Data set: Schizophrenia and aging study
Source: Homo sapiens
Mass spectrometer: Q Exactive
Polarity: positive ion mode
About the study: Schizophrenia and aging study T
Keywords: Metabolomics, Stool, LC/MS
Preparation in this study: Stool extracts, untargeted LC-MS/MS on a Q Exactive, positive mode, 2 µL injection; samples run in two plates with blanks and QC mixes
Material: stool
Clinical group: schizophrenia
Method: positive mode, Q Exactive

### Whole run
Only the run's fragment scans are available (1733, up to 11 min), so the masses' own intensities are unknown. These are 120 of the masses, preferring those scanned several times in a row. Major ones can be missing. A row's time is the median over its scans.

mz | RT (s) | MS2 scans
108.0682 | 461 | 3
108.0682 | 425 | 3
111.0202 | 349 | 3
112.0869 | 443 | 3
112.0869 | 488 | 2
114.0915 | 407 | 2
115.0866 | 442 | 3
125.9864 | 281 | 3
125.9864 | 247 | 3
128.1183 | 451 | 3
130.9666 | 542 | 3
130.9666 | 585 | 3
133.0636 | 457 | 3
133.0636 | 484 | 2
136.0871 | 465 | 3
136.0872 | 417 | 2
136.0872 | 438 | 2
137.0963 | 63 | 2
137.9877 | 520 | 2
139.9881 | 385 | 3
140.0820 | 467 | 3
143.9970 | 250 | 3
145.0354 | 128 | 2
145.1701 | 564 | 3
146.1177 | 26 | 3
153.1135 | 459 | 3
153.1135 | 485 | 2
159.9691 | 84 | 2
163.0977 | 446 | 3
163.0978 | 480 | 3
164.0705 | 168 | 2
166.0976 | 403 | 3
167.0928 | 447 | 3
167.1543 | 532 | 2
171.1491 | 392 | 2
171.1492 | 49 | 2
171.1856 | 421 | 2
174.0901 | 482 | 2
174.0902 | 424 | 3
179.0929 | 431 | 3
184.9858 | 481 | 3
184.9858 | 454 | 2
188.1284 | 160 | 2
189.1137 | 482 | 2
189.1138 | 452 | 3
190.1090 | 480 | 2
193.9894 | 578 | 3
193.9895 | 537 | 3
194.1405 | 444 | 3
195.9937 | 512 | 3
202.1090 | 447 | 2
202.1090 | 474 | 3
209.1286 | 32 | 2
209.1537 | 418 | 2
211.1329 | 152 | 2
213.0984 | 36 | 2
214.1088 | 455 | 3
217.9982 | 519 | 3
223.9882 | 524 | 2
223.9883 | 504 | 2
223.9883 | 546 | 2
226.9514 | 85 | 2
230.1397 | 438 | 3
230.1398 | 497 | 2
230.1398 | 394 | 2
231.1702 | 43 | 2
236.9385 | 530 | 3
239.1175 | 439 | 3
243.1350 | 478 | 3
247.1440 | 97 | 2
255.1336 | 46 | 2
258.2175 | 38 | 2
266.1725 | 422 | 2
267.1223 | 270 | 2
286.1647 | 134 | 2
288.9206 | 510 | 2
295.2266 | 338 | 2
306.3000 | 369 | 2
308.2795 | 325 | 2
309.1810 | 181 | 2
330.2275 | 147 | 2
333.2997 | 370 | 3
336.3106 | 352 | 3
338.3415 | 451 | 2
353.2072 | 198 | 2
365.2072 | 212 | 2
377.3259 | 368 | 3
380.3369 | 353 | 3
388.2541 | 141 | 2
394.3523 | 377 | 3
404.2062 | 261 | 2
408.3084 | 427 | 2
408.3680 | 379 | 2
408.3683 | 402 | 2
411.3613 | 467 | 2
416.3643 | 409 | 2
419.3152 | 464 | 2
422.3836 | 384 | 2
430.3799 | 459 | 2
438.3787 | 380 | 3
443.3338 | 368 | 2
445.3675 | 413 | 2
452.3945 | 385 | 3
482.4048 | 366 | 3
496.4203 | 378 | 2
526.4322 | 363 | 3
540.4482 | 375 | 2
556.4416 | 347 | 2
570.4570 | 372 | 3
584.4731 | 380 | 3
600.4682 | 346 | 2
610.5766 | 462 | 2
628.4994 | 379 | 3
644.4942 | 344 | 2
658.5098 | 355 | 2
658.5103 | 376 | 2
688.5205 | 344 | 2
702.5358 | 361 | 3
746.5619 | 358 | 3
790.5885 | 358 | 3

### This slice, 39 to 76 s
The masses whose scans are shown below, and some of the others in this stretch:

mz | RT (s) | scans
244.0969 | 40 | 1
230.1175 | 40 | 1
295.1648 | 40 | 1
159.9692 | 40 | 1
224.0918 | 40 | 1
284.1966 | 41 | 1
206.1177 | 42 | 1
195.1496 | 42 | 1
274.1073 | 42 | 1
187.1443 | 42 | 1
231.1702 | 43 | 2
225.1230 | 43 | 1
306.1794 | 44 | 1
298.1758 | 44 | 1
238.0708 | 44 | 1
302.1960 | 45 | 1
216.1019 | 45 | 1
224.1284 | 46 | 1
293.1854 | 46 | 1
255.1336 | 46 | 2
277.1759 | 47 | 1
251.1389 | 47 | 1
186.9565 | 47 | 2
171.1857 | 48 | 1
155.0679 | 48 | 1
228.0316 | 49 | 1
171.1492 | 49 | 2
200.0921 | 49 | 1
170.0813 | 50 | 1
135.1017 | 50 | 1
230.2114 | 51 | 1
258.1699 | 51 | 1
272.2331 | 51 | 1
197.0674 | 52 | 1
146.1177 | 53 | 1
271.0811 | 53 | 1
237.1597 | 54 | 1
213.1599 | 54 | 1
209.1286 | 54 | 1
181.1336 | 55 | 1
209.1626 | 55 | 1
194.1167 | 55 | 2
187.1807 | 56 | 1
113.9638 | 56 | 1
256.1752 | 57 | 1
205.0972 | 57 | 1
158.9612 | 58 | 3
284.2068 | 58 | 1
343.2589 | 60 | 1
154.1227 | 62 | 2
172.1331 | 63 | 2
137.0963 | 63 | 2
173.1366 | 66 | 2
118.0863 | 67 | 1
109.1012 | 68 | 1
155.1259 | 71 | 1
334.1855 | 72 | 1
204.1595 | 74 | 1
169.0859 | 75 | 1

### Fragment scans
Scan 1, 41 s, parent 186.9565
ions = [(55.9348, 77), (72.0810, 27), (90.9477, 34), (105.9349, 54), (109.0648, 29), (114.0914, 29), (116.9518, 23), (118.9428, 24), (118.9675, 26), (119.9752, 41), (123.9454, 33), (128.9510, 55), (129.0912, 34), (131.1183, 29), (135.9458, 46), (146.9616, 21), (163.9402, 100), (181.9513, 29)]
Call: Reads as inorganic or metal-containing ion.

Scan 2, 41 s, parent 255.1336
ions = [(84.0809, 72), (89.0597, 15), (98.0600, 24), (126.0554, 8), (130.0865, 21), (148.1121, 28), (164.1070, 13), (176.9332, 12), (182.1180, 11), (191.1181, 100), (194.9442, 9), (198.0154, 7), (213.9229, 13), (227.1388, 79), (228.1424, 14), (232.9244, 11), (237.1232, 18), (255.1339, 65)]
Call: Fragment formulas: 227.1388 C11H19N2O3+, 191.1181 C11H15N2O+, 148.1121 C10H14N+, 130.0865 C6H12NO2+, 98.0600 C5H8NO+, 84.0809 C5H10N+. Ion formula C12H19N2O4+; adduct and structure open. Likely class: Carboxylic acids and derivatives.

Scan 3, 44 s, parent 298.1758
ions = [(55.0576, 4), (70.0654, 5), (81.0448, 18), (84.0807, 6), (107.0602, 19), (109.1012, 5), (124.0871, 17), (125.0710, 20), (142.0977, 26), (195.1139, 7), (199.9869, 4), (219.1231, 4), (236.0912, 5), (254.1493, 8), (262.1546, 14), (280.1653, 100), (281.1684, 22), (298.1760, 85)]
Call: C14H24N3O4+; most likely C14H23N3O4 as [M+H]+. No structure assigned. Likely class: Fatty Acyls.
Candidates for C14H23N3O4 [M+H]+, with the chance of each:
- O=C(O)CCCCCCC(=O)NC(CO)Cc1cnc[nH]1 (in silico) (0.20)
- none of these (0.80)

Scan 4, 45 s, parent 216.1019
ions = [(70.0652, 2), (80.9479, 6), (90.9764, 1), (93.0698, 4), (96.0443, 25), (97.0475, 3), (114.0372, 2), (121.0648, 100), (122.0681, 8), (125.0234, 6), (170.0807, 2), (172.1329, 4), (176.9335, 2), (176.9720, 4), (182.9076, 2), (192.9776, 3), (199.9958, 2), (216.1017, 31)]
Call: Ion formula C13H14NO2+; adduct and structure open.

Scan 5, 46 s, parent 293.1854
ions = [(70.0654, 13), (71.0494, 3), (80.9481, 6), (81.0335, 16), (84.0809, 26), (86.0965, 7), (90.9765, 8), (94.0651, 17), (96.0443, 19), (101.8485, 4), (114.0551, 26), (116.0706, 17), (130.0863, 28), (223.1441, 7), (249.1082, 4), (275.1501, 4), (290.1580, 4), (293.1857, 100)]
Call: Fragments: 130.0863 C6H12NO2+, 114.0551 C5H8NO2+, 96.0443 C5H6NO+, 84.0809 C5H10N+. Ion formula C16H25N2O3+; adduct and structure open.

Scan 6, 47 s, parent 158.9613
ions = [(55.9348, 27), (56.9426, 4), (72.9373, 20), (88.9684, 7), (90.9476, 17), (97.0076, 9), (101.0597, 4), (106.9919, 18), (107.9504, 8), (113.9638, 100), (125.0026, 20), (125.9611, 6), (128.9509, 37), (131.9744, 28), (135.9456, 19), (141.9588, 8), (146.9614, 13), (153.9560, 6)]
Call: Reads as salt cluster ion.

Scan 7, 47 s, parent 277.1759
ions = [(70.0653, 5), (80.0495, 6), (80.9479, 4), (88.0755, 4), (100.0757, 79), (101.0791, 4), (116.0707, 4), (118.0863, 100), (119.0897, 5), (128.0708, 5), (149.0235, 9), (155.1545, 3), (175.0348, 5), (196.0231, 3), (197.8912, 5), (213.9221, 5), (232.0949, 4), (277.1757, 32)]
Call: C12H25N2O5+; most likely C12H24N2O5 as [M+H]+. No structure assigned. Likely class: Carboxylic acids and derivatives.

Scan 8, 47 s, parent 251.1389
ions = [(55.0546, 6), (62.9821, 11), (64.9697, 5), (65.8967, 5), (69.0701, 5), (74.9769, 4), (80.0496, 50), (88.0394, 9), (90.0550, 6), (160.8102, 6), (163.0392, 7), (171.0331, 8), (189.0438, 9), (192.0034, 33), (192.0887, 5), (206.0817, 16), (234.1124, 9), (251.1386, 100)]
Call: Ion formula C13H19N2O3+; adduct and structure open.

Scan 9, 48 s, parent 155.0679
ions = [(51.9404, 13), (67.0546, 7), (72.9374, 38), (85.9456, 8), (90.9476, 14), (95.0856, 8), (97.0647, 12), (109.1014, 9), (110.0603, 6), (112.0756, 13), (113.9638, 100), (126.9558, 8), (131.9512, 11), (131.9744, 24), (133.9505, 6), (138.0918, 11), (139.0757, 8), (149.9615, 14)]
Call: Tentative composition C6H12NaO3+. The call may need more than this one scan. Much of the strong signal is not assigned to this ion.

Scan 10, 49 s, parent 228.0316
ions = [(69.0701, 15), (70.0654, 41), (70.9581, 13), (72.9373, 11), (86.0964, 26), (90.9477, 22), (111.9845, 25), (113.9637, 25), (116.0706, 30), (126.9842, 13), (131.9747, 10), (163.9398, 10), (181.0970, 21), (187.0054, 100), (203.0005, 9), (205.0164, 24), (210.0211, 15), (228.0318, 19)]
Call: Neutral losses: H2O to 210.0211. Small ions: 70.0654 C4H8N+, 69.0701 C5H9+. Often a marker: 70.0654 (proline immonium); isomers are possible. No formula scored well. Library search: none.

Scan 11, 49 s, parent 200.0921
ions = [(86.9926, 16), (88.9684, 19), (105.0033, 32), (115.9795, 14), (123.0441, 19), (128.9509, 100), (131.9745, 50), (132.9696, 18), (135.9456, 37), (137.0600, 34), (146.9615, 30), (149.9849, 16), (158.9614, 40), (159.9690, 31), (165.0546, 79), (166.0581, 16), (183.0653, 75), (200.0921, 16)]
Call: Neutral losses: NH3 to 183.0653, H2O + NH3 to 165.0546. Tentative composition C9H14NO4+. Much of the strong signal is not assigned to this ion.

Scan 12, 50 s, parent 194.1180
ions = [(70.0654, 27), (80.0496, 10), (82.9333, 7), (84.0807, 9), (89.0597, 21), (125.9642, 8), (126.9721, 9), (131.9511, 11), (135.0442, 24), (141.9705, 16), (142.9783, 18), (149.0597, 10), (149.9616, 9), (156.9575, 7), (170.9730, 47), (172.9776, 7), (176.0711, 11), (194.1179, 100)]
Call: Neutral losses: C2H7N to 149.0597, C3H9N to 135.0442. Tentative composition C11H16NO2+. A better scan would help confirm this.

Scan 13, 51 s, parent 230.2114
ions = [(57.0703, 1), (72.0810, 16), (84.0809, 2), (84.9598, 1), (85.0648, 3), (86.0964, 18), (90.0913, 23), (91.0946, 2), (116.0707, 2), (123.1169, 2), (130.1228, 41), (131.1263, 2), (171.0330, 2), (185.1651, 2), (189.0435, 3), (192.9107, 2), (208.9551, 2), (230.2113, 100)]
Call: Level 3: related to the [M+H]+ ion of 4-Hydroxy-1-(2-hydroxyethyl)-2,2,6,6-tetramethylpiperidine, CC1(C)CC(O)CC(C)(C)N1CCO, with +C2H4 (+28.0313 Da). Formula C13H27NO2, [M+H]+. The scaffold is a hypothesis.

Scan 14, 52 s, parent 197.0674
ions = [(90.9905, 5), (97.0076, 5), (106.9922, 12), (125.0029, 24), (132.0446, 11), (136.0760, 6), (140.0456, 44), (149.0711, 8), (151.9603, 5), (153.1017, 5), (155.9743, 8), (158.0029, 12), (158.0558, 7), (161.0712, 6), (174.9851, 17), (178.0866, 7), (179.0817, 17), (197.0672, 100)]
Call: Tentative composition C7H9N4O3+.

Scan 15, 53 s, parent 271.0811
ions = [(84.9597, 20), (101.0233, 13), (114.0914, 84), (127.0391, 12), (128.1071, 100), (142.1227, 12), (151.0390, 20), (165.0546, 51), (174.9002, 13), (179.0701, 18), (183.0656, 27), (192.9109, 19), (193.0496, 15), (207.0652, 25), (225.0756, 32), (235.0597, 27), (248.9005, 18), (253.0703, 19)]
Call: Neutral losses: H2O to 253.0703, 2 H2O to 235.0597, CH2O2 to 225.0756, CH2O2 + H2O to 207.0652. C12H15O7+; most likely C12H14O7 as [M+H]+. No structure assigned.

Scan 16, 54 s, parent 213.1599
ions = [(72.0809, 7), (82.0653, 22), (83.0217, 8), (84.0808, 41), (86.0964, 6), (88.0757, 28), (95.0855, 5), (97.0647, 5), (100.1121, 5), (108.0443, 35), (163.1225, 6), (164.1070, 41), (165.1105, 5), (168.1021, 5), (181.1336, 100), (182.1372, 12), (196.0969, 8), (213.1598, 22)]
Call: Ion formula C11H21N2O2+; adduct and structure open.

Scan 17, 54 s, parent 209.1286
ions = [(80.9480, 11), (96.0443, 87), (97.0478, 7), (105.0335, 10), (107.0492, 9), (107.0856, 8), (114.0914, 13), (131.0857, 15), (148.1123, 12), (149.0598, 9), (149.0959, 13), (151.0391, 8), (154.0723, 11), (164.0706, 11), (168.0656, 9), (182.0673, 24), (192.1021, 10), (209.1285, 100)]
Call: Ion formula C11H17N2O2+; adduct and structure open.

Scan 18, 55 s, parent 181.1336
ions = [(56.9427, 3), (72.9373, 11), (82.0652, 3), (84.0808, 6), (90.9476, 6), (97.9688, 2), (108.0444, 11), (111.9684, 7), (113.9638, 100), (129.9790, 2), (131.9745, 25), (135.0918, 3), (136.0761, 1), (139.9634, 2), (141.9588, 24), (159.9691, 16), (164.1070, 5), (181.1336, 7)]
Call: Ion formula C10H17N2O+; adduct and structure open. Possibly formed in the source. Much of the strong signal is not assigned to this ion.

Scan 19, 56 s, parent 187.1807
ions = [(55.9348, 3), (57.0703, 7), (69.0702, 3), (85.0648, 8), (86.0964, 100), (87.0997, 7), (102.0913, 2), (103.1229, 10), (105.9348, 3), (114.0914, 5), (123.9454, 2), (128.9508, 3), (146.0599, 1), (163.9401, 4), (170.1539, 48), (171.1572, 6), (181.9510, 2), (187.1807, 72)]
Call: C10H23N2O+; most likely C10H22N2O as [M+H]+. No structure assigned.
Candidates for C10H22N2O [M+H]+, with the chance of each:
- C5:0 Cadaverine, CCCCC(=O)NCCCCCN (in silico) (0.06)
- N-(5-aminopentyl)-3-methylbutanamide, CC(C)CC(=O)NCCCCCN (in silico) (0.05)
- none of these (0.89)

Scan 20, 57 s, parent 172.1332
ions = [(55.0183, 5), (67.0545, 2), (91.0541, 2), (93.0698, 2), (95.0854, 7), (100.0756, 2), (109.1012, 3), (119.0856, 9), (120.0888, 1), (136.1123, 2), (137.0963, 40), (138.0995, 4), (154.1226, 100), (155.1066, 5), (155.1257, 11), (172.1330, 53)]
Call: Putatively gabapentin (C9H17NO2, [M+H]+): NCC1(CC(=O)O)CCCCC1. Belongs to Organic acids and derivatives > Carboxylic acids and derivatives.

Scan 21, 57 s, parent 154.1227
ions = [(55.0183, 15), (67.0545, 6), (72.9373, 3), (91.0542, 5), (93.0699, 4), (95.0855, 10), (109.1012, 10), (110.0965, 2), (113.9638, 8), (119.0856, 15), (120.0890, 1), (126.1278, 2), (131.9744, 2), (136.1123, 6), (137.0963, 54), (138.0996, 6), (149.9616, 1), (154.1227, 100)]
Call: Fragment formulas: 137.0963 C9H13O+, 119.0856 C9H11+, 109.1012 C8H13+, 55.0183 C3H3O+. Ion formula C9H16NO+; adduct and structure open.

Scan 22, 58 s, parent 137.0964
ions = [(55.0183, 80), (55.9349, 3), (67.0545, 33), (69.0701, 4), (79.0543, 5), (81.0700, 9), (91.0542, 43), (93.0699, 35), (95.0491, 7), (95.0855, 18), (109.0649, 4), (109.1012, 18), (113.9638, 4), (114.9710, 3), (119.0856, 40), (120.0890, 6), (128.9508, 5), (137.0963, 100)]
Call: Ion formula C9H13O+; adduct and structure open. Possibly formed in the source.

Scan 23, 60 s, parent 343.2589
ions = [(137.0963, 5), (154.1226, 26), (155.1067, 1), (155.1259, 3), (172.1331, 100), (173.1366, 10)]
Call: Assigned product ions: 172.1331 C9H18NO2+, 154.1226 C9H16NO+, 137.0963 C9H13O+. Ion formula C18H35N2O4+; adduct and structure open. Likely class: Carboxylic acids and derivatives.

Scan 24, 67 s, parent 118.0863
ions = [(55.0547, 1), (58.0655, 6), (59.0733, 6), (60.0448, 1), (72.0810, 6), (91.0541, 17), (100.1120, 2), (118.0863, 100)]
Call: Neutral losses: CH2O2 to 72.0810, C2H4O2 to 58.0655. Assigned ions: 72.0810 C4H10N+, 58.0655 C3H8N+. Ion formula C5H12NO2+; adduct and structure open.

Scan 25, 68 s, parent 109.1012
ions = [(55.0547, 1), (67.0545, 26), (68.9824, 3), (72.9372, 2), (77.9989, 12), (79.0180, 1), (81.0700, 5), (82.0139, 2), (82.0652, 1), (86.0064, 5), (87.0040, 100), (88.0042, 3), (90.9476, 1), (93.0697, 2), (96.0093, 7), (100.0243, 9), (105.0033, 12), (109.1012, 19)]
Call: Neutral losses: C3H6 to 67.0545. Ion formula C8H13+; adduct and structure open. Possibly formed in the source. Much of the strong signal is not assigned to this ion.

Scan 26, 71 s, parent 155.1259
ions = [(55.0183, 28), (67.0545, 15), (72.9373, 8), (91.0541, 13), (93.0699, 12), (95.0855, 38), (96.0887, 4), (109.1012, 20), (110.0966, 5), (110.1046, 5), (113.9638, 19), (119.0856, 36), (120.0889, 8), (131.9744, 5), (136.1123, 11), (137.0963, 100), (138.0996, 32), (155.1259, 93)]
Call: [M+H-H2O]+ of C9H17NO2, probably gabapentin, NCC1(CC(=O)O)CCCCC1. The selected precursor is its M+1 isotope peak.

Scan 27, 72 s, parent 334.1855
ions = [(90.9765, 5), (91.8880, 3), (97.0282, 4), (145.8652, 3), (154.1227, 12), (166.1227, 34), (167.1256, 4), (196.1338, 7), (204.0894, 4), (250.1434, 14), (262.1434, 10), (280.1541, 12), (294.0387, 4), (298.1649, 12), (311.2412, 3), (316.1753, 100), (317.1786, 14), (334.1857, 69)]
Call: C15H28NO7+; most likely C15H27NO7 as [M+H]+. No structure assigned.

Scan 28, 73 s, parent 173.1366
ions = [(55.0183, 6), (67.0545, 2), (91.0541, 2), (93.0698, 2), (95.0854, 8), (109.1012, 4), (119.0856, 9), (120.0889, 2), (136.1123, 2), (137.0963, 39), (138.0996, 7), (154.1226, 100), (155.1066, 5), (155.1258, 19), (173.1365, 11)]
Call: [M+H]+ of C9H17NO2, probably gabapentin, NCC1(CC(=O)O)CCCCC1. Likely class: Carboxylic acids and derivatives. The selected precursor is its M+1 isotope peak.

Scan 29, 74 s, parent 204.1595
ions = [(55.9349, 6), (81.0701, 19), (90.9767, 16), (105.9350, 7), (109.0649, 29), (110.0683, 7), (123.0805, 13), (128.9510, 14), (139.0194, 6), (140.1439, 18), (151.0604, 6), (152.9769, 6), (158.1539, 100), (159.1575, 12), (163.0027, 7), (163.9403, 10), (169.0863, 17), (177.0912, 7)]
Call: Fragments: 158.1539 C9H20NO+, 109.0649 C7H9O+, 81.0701 C6H9+. Ion formula C10H22NO3+; adduct and structure open. Likely class: Carboxylic acids and derivatives.
Candidates for C10H21NO3 [M+H]+, with the chance of each:
- 3-amino-2-hydroxydecanoic acid, CCCCCCCC(N)C(O)C(=O)O (0.07)
- NC(CCCCCCCCO)C(=O)O (in silico) (0.03)
- none of these (0.90)

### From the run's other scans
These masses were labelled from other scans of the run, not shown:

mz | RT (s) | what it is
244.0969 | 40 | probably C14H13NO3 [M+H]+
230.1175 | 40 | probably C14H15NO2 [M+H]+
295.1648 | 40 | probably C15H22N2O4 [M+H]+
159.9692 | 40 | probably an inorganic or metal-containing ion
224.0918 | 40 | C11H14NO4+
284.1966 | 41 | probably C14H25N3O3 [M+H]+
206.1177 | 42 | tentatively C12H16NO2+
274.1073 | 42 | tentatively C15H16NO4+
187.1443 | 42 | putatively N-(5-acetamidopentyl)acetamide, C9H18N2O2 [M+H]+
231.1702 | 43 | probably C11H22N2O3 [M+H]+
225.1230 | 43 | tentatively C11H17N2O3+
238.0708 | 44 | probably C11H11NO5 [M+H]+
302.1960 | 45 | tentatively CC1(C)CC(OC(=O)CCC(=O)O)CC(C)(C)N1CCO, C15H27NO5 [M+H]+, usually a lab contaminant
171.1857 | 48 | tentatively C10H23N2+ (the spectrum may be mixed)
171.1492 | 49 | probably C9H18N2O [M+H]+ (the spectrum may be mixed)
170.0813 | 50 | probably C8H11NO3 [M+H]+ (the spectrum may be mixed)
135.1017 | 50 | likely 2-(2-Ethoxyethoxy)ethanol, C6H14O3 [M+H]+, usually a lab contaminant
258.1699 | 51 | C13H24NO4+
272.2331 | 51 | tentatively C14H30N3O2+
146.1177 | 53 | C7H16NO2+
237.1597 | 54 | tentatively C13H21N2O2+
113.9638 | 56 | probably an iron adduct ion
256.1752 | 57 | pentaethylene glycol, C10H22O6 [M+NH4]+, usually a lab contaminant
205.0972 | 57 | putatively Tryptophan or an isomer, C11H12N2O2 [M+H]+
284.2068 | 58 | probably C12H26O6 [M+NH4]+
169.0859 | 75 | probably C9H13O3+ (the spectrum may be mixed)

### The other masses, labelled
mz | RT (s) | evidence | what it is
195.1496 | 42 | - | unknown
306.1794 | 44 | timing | probably [M+Na]+ of the molecule that gives 284.1966 (C14H25N3O3)
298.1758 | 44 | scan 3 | probably C14H23N3O4 [M+H]+
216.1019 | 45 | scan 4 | C13H14NO2+
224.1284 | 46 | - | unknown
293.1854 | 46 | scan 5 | C16H25N2O3+
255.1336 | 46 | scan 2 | C12H19N2O4+
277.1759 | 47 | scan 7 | probably C12H24N2O5 [M+H]+
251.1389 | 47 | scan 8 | C13H19N2O3+
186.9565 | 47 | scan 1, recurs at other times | probably an inorganic or metal-containing ion (perhaps background, or a peak's tail)
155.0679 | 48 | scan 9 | tentatively C6H12NaO3+ (the spectrum may be mixed)
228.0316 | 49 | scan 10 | unknown
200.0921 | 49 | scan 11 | tentatively C9H14NO4+ (the spectrum may be mixed)
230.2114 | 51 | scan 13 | probably C13H27NO2 [M+H]+
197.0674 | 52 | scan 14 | tentatively C7H9N4O3+
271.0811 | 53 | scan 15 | probably C12H14O7 [M+H]+
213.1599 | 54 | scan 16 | C11H21N2O2+
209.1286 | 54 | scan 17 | C11H17N2O2+
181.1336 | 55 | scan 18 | probably C10H17N2O+ (the spectrum may be mixed)
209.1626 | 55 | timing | probably [M+Na]+ of the molecule that gives 187.1807 (C10H22N2O)
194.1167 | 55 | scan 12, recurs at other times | tentatively C11H16NO2+ (perhaps background, or a peak's tail)
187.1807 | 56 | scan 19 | probably C10H22N2O [M+H]+
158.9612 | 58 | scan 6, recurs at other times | probably a salt cluster ion (perhaps background, or a peak's tail)
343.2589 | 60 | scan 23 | C18H35N2O4+
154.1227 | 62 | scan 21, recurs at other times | C9H16NO+ (perhaps background, or a peak's tail)
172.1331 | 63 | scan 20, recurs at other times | putatively gabapentin, C9H17NO2 [M+H]+ (perhaps background, or a peak's tail)
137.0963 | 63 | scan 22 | C9H13O+
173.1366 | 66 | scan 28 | perhaps an isotope peak of C9H18NO2+
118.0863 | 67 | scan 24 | C5H12NO2+
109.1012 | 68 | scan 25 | probably C8H13+ (the spectrum may be mixed)
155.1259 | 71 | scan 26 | perhaps an isotope peak of C9H16NO+
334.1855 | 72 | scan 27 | probably C15H27NO7 [M+H]+
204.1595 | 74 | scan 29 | C10H22NO3+

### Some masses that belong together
- At 41 s, 2 masses probably come from one molecule, C14H25N3O3: 284.1966 [M+H]+ and 306.1794 [M+Na]+.
- At 56 s, 2 masses probably come from one molecule, C10H22N2O: 187.1807 [M+H]+ and 209.1626 [M+Na]+.